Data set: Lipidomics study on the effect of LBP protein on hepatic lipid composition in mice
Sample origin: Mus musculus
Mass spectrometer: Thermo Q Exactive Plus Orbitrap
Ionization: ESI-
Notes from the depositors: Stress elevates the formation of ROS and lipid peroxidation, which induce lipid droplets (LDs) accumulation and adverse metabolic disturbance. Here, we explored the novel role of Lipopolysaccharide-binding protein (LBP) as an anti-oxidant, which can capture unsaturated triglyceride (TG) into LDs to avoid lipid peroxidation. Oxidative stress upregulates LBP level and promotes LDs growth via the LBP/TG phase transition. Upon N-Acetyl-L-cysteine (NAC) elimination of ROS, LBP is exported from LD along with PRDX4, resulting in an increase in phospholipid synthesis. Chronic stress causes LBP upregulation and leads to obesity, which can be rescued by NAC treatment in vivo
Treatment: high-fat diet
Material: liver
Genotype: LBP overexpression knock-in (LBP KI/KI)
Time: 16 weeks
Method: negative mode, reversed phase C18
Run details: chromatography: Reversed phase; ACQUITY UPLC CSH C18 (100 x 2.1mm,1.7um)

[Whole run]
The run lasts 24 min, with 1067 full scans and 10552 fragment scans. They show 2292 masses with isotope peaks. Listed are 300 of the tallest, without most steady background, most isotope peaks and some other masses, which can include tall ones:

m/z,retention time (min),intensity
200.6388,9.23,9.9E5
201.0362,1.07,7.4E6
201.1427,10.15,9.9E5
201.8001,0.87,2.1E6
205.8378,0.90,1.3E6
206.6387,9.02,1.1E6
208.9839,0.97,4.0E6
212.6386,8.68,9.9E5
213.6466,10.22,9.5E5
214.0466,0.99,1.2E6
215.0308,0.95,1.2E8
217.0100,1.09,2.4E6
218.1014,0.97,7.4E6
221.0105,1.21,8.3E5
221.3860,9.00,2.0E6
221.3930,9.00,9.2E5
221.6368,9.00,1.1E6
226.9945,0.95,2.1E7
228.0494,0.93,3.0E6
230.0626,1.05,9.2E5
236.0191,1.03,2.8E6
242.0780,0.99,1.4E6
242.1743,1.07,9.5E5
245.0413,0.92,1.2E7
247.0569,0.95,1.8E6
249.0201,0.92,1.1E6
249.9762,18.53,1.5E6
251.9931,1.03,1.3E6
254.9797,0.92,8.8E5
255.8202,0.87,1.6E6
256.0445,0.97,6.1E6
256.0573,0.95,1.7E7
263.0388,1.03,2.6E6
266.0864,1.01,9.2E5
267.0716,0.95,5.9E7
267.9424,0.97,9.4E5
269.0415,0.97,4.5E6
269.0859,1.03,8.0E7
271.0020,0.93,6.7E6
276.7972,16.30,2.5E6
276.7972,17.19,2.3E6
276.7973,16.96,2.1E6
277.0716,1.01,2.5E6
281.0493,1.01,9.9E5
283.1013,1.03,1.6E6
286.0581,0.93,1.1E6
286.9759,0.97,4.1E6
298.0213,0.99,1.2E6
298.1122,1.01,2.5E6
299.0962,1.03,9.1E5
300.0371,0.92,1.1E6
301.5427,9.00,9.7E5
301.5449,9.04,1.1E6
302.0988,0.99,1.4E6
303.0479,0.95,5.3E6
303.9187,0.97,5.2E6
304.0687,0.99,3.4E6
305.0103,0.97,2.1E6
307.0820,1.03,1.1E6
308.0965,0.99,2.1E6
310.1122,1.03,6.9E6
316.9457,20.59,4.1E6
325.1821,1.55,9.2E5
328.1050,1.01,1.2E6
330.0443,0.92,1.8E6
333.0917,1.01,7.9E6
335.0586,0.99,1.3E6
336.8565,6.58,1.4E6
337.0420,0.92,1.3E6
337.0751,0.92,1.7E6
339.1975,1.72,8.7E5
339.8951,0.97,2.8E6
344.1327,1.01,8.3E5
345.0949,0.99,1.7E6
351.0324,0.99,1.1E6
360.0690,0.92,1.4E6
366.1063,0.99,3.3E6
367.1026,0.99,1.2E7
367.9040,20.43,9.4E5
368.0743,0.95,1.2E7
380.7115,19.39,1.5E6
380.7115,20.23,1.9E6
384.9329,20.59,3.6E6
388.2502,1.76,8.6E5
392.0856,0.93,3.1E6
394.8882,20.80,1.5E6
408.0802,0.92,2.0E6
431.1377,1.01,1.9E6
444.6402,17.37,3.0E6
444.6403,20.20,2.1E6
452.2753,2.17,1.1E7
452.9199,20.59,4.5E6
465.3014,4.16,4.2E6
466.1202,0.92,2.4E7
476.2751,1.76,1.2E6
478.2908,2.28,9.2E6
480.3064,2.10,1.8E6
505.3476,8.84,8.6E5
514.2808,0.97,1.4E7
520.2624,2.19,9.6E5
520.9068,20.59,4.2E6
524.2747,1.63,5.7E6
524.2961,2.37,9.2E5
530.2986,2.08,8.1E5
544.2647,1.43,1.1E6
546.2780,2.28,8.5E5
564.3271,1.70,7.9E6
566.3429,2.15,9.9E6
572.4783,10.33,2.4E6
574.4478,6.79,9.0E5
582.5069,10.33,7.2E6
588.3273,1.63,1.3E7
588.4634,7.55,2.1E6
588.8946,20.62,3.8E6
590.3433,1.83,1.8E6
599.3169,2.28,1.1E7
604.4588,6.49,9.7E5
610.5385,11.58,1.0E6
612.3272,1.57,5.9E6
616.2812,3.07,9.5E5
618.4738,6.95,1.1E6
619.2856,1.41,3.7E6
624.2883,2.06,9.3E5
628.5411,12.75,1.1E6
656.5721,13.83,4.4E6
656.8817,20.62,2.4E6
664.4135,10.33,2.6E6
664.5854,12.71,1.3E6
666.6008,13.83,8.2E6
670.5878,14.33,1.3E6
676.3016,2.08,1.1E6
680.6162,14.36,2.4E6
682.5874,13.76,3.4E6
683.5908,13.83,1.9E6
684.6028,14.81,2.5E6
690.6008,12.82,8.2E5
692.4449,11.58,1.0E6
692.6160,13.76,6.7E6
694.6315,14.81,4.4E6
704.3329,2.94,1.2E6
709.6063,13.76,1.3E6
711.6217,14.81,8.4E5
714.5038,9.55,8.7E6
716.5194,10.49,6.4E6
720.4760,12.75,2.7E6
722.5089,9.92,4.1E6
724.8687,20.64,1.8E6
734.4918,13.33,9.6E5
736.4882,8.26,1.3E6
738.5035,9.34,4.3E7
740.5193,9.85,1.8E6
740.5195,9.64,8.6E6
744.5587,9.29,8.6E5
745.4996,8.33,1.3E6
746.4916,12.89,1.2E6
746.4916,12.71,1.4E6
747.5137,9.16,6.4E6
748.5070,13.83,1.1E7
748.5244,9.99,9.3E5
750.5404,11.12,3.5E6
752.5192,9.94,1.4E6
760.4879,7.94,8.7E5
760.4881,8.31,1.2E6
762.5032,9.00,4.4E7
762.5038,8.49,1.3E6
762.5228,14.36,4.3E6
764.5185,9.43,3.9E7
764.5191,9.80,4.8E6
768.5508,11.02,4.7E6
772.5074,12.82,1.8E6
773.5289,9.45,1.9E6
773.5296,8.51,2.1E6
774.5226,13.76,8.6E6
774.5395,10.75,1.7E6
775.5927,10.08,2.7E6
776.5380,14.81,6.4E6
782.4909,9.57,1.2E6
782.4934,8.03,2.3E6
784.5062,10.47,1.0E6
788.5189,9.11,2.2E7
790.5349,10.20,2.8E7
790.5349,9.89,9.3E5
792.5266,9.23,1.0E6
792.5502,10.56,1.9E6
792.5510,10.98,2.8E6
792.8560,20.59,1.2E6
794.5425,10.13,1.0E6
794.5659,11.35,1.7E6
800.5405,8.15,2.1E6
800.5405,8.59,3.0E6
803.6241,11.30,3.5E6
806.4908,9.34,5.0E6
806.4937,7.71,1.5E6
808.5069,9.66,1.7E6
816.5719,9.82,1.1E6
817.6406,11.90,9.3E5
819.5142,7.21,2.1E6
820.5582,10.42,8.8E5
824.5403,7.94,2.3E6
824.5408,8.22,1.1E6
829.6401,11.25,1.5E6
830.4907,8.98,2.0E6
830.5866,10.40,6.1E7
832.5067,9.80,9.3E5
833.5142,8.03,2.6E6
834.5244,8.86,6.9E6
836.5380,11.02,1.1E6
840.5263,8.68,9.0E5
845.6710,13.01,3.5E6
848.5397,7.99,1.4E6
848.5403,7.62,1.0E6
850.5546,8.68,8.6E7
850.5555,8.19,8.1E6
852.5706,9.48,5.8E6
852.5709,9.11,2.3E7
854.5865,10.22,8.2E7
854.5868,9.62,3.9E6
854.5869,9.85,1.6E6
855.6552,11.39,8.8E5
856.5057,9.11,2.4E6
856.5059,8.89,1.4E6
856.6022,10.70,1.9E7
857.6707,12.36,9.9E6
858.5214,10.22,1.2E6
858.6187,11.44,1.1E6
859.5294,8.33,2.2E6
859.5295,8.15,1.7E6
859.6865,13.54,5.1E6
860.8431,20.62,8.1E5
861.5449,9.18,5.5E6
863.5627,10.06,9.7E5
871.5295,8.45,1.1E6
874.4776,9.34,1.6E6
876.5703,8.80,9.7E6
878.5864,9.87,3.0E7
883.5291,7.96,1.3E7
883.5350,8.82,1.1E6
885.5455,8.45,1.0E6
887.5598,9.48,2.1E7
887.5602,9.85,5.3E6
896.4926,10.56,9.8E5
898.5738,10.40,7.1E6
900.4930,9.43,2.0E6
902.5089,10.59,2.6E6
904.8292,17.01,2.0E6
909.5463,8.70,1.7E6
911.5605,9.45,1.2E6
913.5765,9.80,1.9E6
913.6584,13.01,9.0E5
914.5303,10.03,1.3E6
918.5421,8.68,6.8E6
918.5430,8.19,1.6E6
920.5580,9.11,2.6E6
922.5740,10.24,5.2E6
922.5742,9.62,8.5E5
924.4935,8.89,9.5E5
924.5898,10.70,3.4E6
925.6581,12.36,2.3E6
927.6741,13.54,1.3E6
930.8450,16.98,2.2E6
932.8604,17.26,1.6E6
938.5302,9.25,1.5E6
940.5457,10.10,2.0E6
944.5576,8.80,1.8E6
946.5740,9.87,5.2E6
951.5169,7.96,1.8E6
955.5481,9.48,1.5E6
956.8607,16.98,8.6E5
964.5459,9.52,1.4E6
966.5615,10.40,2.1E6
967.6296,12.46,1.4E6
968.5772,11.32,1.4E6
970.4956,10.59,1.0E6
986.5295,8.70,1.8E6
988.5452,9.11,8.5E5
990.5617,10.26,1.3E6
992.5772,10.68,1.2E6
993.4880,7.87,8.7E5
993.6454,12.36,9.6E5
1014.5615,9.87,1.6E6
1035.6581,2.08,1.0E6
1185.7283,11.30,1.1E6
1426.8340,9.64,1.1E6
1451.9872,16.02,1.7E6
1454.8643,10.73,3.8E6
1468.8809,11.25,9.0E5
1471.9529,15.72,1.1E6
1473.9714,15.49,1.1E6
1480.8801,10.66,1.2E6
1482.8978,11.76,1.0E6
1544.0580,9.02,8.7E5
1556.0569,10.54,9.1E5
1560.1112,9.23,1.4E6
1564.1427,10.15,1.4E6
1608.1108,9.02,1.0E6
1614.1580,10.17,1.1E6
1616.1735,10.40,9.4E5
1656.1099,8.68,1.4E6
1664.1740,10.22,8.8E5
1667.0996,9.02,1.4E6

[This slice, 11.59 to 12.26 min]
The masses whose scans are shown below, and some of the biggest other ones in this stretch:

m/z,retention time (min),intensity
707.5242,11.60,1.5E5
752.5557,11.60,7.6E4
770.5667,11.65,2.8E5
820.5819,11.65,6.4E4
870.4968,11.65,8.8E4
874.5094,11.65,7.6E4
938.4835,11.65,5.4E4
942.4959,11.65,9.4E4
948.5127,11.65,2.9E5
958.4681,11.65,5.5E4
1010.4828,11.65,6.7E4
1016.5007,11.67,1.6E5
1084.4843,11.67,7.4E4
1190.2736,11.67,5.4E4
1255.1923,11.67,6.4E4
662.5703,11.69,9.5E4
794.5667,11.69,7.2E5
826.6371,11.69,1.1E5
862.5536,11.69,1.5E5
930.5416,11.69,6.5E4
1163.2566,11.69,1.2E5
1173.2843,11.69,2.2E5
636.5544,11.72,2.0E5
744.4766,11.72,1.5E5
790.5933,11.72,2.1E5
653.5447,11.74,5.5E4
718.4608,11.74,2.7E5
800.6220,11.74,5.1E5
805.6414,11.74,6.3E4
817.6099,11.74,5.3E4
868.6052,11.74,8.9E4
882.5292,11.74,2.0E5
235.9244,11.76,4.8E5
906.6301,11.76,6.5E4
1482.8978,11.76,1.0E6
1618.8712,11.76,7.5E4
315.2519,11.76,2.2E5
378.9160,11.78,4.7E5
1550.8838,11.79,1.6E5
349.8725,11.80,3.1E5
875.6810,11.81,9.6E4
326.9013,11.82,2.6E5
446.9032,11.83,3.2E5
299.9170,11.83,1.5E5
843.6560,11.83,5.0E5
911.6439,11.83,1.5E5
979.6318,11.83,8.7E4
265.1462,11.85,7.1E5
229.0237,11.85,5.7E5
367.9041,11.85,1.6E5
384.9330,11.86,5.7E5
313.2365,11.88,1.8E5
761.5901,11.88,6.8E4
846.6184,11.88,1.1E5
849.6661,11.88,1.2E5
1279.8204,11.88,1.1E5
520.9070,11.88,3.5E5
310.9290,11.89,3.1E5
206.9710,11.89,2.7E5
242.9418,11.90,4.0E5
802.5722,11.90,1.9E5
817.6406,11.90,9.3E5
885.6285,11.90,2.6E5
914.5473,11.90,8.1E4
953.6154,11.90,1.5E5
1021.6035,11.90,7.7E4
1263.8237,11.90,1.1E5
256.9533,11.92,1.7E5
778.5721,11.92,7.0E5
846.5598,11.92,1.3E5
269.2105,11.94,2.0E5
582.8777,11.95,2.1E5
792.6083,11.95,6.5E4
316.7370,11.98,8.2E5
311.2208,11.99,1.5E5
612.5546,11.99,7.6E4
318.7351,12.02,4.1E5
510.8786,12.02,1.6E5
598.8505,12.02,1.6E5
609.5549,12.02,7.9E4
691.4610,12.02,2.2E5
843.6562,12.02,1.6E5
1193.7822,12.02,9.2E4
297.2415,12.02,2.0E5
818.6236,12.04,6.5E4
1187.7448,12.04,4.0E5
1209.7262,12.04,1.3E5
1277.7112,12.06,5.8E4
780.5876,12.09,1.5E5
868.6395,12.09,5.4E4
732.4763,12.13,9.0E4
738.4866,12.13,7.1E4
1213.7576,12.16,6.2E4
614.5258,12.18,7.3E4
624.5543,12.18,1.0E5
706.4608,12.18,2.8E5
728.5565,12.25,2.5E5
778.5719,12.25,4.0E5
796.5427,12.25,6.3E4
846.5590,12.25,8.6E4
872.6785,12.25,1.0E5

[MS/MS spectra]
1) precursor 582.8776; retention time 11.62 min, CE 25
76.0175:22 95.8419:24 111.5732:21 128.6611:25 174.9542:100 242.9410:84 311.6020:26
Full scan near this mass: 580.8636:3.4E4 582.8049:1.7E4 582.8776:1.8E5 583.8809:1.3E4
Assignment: Reads as inorganic or metal-containing ion.

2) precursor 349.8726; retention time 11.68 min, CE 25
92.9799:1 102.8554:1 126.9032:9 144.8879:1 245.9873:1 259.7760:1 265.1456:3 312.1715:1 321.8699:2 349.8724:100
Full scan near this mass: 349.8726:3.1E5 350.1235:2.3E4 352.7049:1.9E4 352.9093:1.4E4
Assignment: Reads as inorganic or metal-containing ion. A better scan would help confirm this.

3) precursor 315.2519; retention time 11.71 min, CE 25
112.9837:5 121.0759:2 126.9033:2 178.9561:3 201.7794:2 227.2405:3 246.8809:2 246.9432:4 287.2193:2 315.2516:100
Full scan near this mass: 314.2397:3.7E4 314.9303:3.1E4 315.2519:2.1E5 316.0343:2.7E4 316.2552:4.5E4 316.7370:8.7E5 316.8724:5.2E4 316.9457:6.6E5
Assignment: Best ion formula, uncertain: C18H35O4-. A better scan would help confirm this.

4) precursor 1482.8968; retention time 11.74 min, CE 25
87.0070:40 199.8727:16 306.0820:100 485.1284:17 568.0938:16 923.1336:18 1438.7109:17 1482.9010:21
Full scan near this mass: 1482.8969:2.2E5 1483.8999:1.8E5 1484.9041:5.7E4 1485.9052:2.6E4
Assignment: Best ion formula, uncertain: C73H132N3O27-. A better scan would help confirm this.

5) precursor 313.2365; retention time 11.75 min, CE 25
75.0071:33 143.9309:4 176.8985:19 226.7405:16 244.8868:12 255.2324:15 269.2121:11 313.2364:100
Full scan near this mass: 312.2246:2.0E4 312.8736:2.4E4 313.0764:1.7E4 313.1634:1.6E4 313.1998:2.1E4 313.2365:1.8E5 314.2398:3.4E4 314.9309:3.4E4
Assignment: Best ion formula, uncertain: C18H33O4-. A better scan would help confirm this.

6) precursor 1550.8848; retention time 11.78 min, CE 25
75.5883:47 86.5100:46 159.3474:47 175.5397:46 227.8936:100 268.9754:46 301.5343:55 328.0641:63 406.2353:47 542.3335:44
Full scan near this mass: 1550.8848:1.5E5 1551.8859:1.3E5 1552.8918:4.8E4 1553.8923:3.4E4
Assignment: Best ion formula, uncertain: C74H133N3NaO29-. This ion alone may not settle the call. Much of the strong signal is not assigned to this ion.

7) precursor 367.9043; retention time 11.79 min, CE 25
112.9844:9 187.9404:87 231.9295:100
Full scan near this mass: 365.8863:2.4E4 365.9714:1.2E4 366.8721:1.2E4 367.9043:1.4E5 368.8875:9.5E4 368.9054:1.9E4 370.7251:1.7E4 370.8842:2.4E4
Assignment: Reads as inorganic or metal-containing ion.

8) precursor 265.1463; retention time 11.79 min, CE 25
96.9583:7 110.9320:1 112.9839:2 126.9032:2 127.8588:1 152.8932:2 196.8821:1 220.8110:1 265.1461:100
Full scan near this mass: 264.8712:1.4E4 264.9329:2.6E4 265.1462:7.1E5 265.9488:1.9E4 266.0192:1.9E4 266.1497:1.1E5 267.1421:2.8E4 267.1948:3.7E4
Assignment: Reads as inorganic or metal-containing ion.

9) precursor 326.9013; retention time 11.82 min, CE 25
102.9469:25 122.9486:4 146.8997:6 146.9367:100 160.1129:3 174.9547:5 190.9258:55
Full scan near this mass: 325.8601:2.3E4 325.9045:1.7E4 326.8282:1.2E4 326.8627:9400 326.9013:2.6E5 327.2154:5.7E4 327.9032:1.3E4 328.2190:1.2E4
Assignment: Reads as inorganic or metal-containing ion.

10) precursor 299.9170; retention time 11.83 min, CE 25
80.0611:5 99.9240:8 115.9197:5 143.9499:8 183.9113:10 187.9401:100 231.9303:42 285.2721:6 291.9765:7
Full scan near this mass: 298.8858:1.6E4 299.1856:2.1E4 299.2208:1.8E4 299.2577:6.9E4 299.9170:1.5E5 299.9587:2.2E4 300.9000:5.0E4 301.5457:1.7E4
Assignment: Reads as inorganic or metal-containing ion.

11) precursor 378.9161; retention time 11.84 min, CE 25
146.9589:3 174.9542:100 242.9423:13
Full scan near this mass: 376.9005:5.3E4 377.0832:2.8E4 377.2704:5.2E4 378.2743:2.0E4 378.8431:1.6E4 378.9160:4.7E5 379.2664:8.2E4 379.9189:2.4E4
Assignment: Reads as inorganic or metal-containing ion.

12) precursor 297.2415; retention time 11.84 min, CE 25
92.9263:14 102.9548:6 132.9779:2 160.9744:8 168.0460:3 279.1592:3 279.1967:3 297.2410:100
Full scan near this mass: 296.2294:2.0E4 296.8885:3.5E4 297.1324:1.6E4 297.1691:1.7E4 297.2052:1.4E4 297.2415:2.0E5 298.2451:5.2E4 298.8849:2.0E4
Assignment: Reads as inorganic or metal-containing ion.

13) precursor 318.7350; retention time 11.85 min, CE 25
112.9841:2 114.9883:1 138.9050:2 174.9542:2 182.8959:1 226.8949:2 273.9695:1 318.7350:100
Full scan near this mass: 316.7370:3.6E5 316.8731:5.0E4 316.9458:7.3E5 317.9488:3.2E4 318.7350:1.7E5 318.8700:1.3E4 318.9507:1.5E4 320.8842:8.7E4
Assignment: Reads as inorganic or metal-containing ion.

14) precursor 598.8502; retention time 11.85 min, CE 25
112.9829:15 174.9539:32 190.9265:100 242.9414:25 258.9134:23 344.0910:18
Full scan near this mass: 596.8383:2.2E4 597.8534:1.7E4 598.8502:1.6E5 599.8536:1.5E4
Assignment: Reads as inorganic or metal-containing ion.

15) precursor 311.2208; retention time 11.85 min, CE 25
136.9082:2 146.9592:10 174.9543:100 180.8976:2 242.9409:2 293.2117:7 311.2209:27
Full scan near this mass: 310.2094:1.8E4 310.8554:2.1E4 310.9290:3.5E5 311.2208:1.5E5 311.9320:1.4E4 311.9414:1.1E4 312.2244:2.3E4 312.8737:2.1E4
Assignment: Best ion formula, uncertain: C18H31O4-. This spectrum alone may not be enough to confirm it. Much of the strong signal is not assigned to this ion. The spectrum may be mixed.

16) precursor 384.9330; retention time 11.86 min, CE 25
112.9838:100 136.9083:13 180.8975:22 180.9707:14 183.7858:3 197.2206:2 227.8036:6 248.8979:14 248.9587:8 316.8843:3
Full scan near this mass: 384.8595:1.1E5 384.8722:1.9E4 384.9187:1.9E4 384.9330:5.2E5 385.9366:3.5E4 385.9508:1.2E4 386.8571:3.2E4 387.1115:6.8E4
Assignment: Reads as inorganic or metal-containing ion.

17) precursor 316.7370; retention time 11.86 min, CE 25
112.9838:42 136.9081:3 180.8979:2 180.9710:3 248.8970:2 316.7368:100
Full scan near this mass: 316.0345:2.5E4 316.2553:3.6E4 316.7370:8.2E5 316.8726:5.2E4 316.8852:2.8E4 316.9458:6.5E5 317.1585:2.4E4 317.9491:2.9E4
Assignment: Reads as inorganic or metal-containing ion.

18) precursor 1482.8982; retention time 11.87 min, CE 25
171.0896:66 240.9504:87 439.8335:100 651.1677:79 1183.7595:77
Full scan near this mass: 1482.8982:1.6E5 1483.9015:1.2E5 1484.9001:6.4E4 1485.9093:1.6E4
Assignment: Best ion formula, uncertain: C73H132N3O27-. A better scan would help confirm this. Much of the strong signal is not assigned to this ion.

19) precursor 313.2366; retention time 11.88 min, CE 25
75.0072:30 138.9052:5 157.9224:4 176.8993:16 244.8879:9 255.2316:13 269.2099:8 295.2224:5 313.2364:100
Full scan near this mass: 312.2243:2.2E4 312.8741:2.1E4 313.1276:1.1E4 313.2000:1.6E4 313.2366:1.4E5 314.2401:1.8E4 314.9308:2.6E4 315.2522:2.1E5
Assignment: Best ion formula, uncertain: C18H33O4-.
Peak formulas, by exact mass: 313.2364 C18H33O4- (precursor) | 269.2099 C16H29O3- | 255.2316 C16H31O2- | 75.0072 C2H3O3-
Ranked candidates for C18H34O4 [M-H]-: 2-hexadecanoyloxyacetic acid, CCCCCCCCCCCCCCCC(=O)OCC(=O)O 0.16 | not listed 0.84

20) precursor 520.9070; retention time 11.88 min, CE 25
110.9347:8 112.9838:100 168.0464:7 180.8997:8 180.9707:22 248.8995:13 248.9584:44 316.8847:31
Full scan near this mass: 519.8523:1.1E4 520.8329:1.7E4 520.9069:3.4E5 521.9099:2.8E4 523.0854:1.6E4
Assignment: Reads as inorganic or metal-containing ion.

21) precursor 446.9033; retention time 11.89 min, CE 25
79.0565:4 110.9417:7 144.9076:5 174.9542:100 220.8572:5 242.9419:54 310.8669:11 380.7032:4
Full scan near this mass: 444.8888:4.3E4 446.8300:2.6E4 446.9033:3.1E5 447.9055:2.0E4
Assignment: Reads as inorganic or metal-containing ion.

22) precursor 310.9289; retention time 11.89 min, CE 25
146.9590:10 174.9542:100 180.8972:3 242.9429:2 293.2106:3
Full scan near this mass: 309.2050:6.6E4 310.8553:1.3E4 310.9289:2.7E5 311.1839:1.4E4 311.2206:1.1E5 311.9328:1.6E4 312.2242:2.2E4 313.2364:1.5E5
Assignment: Reads as inorganic or metal-containing ion.

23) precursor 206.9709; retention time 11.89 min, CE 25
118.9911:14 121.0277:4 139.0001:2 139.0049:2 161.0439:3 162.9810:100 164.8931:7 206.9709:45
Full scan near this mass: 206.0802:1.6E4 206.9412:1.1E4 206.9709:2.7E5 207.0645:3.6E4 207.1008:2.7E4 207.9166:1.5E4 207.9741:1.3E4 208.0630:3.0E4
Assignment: Reads as inorganic or metal-containing ion. A better scan would help confirm this.

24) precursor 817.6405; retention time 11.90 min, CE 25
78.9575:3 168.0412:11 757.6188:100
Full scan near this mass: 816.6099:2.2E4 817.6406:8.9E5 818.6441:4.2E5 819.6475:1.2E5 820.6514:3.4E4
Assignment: Level 3: SM 39:1;O2 | C44H89N2O6P | [M+HCOO]-.
Peak formulas, by exact mass: 757.6188 C43H86N2O6P- | 168.0412 C4H11NO4P-

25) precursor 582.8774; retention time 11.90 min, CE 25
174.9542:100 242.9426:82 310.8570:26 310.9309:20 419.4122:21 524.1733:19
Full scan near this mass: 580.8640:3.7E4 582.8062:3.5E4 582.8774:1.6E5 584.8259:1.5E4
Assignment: Reads as inorganic or metal-containing ion.

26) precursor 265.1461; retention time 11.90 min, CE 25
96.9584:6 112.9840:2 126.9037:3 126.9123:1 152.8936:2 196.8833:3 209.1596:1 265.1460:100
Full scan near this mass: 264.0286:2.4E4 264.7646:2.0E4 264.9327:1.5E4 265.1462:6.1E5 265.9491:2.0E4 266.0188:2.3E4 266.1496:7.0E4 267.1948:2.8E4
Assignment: Reads as inorganic or metal-containing ion.

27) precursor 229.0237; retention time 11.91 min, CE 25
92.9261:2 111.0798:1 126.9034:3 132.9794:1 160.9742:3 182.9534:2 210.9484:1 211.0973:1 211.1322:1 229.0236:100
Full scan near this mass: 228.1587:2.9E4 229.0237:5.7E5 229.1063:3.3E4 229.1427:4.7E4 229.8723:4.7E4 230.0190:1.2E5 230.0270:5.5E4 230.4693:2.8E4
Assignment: Reads as inorganic or metal-containing ion.

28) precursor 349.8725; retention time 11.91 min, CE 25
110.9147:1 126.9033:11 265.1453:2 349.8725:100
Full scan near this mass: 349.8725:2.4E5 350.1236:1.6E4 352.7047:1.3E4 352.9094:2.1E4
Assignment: Reads as inorganic or metal-containing ion. A better scan would help confirm this.

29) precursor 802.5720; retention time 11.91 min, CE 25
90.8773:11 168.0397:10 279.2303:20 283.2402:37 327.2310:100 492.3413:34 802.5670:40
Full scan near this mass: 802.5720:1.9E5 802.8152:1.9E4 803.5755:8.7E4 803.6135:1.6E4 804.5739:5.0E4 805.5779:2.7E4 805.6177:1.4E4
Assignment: Likely formula C47H82NO7P ([M-H]-, ion C47H81NO7P-). Likely class: Glycerophospholipids.
Peak formulas, by exact mass: 802.5670 C47H81NO7P- (precursor) | 492.3413 C25H51NO6P- | 327.2310 C22H31O2- | 283.2402 C21H31- | 279.2303 C18H31O2-

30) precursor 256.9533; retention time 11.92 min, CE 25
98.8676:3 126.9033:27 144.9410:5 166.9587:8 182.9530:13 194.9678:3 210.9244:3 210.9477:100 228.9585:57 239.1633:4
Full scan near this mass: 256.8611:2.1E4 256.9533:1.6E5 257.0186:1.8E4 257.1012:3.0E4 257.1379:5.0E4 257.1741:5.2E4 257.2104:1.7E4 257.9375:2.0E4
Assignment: Reads as inorganic or metal-containing ion. The spectrum may be mixed.

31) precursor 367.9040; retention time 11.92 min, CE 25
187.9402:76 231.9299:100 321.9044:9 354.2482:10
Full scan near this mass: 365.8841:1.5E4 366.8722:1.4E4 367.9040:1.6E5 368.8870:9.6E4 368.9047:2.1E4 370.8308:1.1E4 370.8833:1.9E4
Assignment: Reads as inorganic or metal-containing ion.

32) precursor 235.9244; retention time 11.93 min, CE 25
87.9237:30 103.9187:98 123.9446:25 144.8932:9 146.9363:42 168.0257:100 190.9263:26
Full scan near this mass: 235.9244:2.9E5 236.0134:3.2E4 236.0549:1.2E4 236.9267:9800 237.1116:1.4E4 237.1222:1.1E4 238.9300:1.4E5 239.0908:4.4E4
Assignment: Reads as inorganic or metal-containing ion.

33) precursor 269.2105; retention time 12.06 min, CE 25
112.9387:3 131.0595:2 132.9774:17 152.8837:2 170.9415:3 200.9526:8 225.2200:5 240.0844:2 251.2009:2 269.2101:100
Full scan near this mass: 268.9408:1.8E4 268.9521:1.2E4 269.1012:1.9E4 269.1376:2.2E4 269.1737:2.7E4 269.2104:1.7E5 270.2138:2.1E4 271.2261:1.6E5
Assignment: Best ion formula, uncertain: C16H29O3-. A better scan would help confirm this.

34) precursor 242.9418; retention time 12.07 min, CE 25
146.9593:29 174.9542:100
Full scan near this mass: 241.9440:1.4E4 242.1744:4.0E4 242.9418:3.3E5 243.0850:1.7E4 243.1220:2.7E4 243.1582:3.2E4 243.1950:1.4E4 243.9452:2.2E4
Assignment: Reads as inorganic or metal-containing ion. A better scan would help confirm this.

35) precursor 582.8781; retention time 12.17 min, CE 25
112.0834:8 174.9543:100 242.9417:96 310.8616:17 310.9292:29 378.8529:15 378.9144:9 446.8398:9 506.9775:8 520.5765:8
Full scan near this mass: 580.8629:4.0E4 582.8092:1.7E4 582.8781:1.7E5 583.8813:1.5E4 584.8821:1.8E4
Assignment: Reads as inorganic or metal-containing ion.

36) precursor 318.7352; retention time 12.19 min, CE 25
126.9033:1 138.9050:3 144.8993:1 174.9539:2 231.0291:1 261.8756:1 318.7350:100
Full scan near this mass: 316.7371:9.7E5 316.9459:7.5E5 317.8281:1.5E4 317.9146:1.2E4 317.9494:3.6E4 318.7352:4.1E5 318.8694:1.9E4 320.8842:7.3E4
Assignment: Reads as inorganic or metal-containing ion. A better scan would help confirm this.

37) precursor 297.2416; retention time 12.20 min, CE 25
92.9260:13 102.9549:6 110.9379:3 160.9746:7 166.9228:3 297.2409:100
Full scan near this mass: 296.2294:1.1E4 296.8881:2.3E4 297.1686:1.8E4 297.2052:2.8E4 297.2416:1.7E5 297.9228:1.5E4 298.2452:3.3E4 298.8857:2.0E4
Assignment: Best ion formula, uncertain: C18H33O3-.

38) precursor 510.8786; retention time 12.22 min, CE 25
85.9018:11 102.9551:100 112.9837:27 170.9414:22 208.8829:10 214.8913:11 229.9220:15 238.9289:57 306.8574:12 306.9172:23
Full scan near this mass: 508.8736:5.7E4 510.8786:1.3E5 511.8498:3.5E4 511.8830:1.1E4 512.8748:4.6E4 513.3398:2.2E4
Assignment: Reads as inorganic or metal-containing ion.

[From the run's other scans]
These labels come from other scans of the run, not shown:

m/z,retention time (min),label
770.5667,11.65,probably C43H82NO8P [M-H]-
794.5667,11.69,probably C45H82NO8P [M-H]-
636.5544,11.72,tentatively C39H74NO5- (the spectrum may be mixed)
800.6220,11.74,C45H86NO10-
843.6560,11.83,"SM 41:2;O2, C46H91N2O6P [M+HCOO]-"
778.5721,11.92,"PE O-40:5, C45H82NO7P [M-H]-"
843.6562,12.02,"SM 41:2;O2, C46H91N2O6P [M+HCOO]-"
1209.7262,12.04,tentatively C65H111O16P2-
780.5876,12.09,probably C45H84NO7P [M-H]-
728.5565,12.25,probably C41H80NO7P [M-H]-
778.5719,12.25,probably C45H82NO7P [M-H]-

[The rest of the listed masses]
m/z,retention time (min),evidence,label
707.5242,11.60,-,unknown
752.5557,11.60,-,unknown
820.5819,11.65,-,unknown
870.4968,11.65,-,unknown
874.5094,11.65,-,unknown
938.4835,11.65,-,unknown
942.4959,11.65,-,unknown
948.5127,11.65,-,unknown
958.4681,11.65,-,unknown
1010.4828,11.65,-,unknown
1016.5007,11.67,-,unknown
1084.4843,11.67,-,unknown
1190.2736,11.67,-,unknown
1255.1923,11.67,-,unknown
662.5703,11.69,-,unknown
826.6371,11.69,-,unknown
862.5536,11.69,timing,probably [M-H+HCOONa]- of the molecule that gives 794.5667 (C45H82NO8P)
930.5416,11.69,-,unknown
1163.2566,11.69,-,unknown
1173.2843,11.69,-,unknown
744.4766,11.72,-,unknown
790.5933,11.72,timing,probably [M+Cl]- of the molecule that gives 800.6220 (C44H85NO8)
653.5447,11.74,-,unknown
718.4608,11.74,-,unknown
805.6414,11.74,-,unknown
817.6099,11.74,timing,probably [M+NO3]- of the molecule that gives 800.6220 (C44H85NO8)
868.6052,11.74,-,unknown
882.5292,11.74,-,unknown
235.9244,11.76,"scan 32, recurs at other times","probably an inorganic or metal-containing ion (perhaps background, or a peak's tail)"
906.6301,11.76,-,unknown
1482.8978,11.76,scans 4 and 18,tentatively C73H132N3O27-
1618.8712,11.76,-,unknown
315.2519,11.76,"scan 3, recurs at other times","tentatively C18H35O4- (perhaps background, or a peak's tail)"
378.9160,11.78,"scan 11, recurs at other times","probably an inorganic or metal-containing ion (perhaps background, or a peak's tail)"
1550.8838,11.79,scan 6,tentatively C74H133N3NaO29- (the spectrum may be mixed)
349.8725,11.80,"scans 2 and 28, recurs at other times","probably an inorganic or metal-containing ion (perhaps background, or a peak's tail)"
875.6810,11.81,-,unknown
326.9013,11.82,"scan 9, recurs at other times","probably an inorganic or metal-containing ion (perhaps background, or a peak's tail)"
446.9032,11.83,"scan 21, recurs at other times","probably an inorganic or metal-containing ion (perhaps background, or a peak's tail)"
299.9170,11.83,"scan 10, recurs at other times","probably an inorganic or metal-containing ion (perhaps background, or a peak's tail)"
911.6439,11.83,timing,probably [M+HCOO+HCOONa]- of the molecule that gives 843.6560 (SM 41:2;O2)
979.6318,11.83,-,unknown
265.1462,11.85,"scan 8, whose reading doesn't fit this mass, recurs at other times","unknown (perhaps background, or a peak's tail)"
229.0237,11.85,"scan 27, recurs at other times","probably an inorganic or metal-containing ion (perhaps background, or a peak's tail)"
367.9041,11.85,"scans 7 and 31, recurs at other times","probably an inorganic or metal-containing ion (perhaps background, or a peak's tail)"
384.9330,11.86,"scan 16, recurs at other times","probably an inorganic or metal-containing ion (perhaps background, or a peak's tail)"
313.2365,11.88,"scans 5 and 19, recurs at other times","tentatively C18H33O4- (perhaps background, or a peak's tail)"
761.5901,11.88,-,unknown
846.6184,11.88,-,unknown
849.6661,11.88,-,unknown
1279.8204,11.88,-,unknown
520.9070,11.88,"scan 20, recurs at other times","probably an inorganic or metal-containing ion (perhaps background, or a peak's tail)"
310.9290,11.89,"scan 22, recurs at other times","probably an inorganic or metal-containing ion (perhaps background, or a peak's tail)"
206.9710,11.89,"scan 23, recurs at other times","probably an inorganic or metal-containing ion (perhaps background, or a peak's tail)"
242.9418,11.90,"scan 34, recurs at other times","probably an inorganic or metal-containing ion (perhaps background, or a peak's tail)"
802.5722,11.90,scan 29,probably C47H82NO7P [M-H]-
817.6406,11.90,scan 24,"SM 39:1;O2, C44H89N2O6P [M+HCOO]-"
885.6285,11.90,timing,probably [M+HCOO+HCOONa]- of the molecule that gives 817.6406 (SM 39:1;O2)
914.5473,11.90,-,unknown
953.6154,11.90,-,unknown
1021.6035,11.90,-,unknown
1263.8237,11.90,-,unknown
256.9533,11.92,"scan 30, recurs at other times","probably an inorganic or metal-containing ion (perhaps background, or a peak's tail)"
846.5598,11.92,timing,probably [M-H+HCOONa]- of the molecule that gives 778.5721 (PE O-40:5)
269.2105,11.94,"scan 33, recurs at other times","tentatively C16H29O3- (perhaps background, or a peak's tail)"
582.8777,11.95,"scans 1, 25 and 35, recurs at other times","probably an inorganic or metal-containing ion (perhaps background, or a peak's tail)"
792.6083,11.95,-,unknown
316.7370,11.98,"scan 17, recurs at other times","probably an inorganic or metal-containing ion (perhaps background, or a peak's tail)"
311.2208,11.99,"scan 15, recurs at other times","tentatively C18H31O4- (the spectrum may be mixed) (perhaps background, or a peak's tail)"
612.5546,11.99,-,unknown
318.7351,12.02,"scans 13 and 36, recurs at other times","probably an inorganic or metal-containing ion (perhaps background, or a peak's tail)"
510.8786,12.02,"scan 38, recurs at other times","probably an inorganic or metal-containing ion (perhaps background, or a peak's tail)"
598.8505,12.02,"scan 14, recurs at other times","probably an inorganic or metal-containing ion (perhaps background, or a peak's tail)"
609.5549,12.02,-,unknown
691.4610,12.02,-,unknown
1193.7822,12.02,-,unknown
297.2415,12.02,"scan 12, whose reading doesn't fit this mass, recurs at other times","unknown (perhaps background, or a peak's tail)"
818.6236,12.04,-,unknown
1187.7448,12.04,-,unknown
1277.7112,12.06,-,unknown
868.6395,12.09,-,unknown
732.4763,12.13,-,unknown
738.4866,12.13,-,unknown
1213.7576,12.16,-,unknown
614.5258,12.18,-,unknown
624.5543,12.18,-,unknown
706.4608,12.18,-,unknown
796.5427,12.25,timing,probably [M-H+HCOONa]- of the molecule that gives 728.5565 (C41H80NO7P)
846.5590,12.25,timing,probably [M-H+HCOONa]- of the molecule that gives 778.5719 (C45H82NO7P)
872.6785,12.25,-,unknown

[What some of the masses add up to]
- At 11.69 min, 2 masses probably come from one molecule, C45H82NO8P: 794.5667 [M-H]- and 862.5536 [M-H+HCOONa]-.
- At 11.74 min, 3 masses probably come from one molecule, C44H85NO8: 800.6220 [M+HCOO]-, 790.5933 [M+Cl]- and 817.6099 [M+NO3]-.
- At 11.83 min, 2 masses probably come from one molecule, SM 41:2;O2 (C46H91N2O6P): 843.6560 [M+HCOO]- and 911.6439 [M+HCOO+HCOONa]-.
- At 11.90 min, 2 masses probably come from one molecule, SM 39:1;O2 (C44H89N2O6P): 817.6406 [M+HCOO]- and 885.6285 [M+HCOO+HCOONa]-.
- At 11.92 min, 2 masses probably come from one molecule, PE O-40:5 (C45H82NO7P): 778.5721 [M-H]- and 846.5598 [M-H+HCOONa]-.
- At 12.25 min, 2 masses probably come from one molecule, C45H82NO7P: 778.5719 [M-H]- and 846.5590 [M-H+HCOONa]-.
- At 12.25 min, 2 masses probably come from one molecule, C41H80NO7P: 728.5565 [M-H]- and 796.5427 [M-H+HCOONa]-.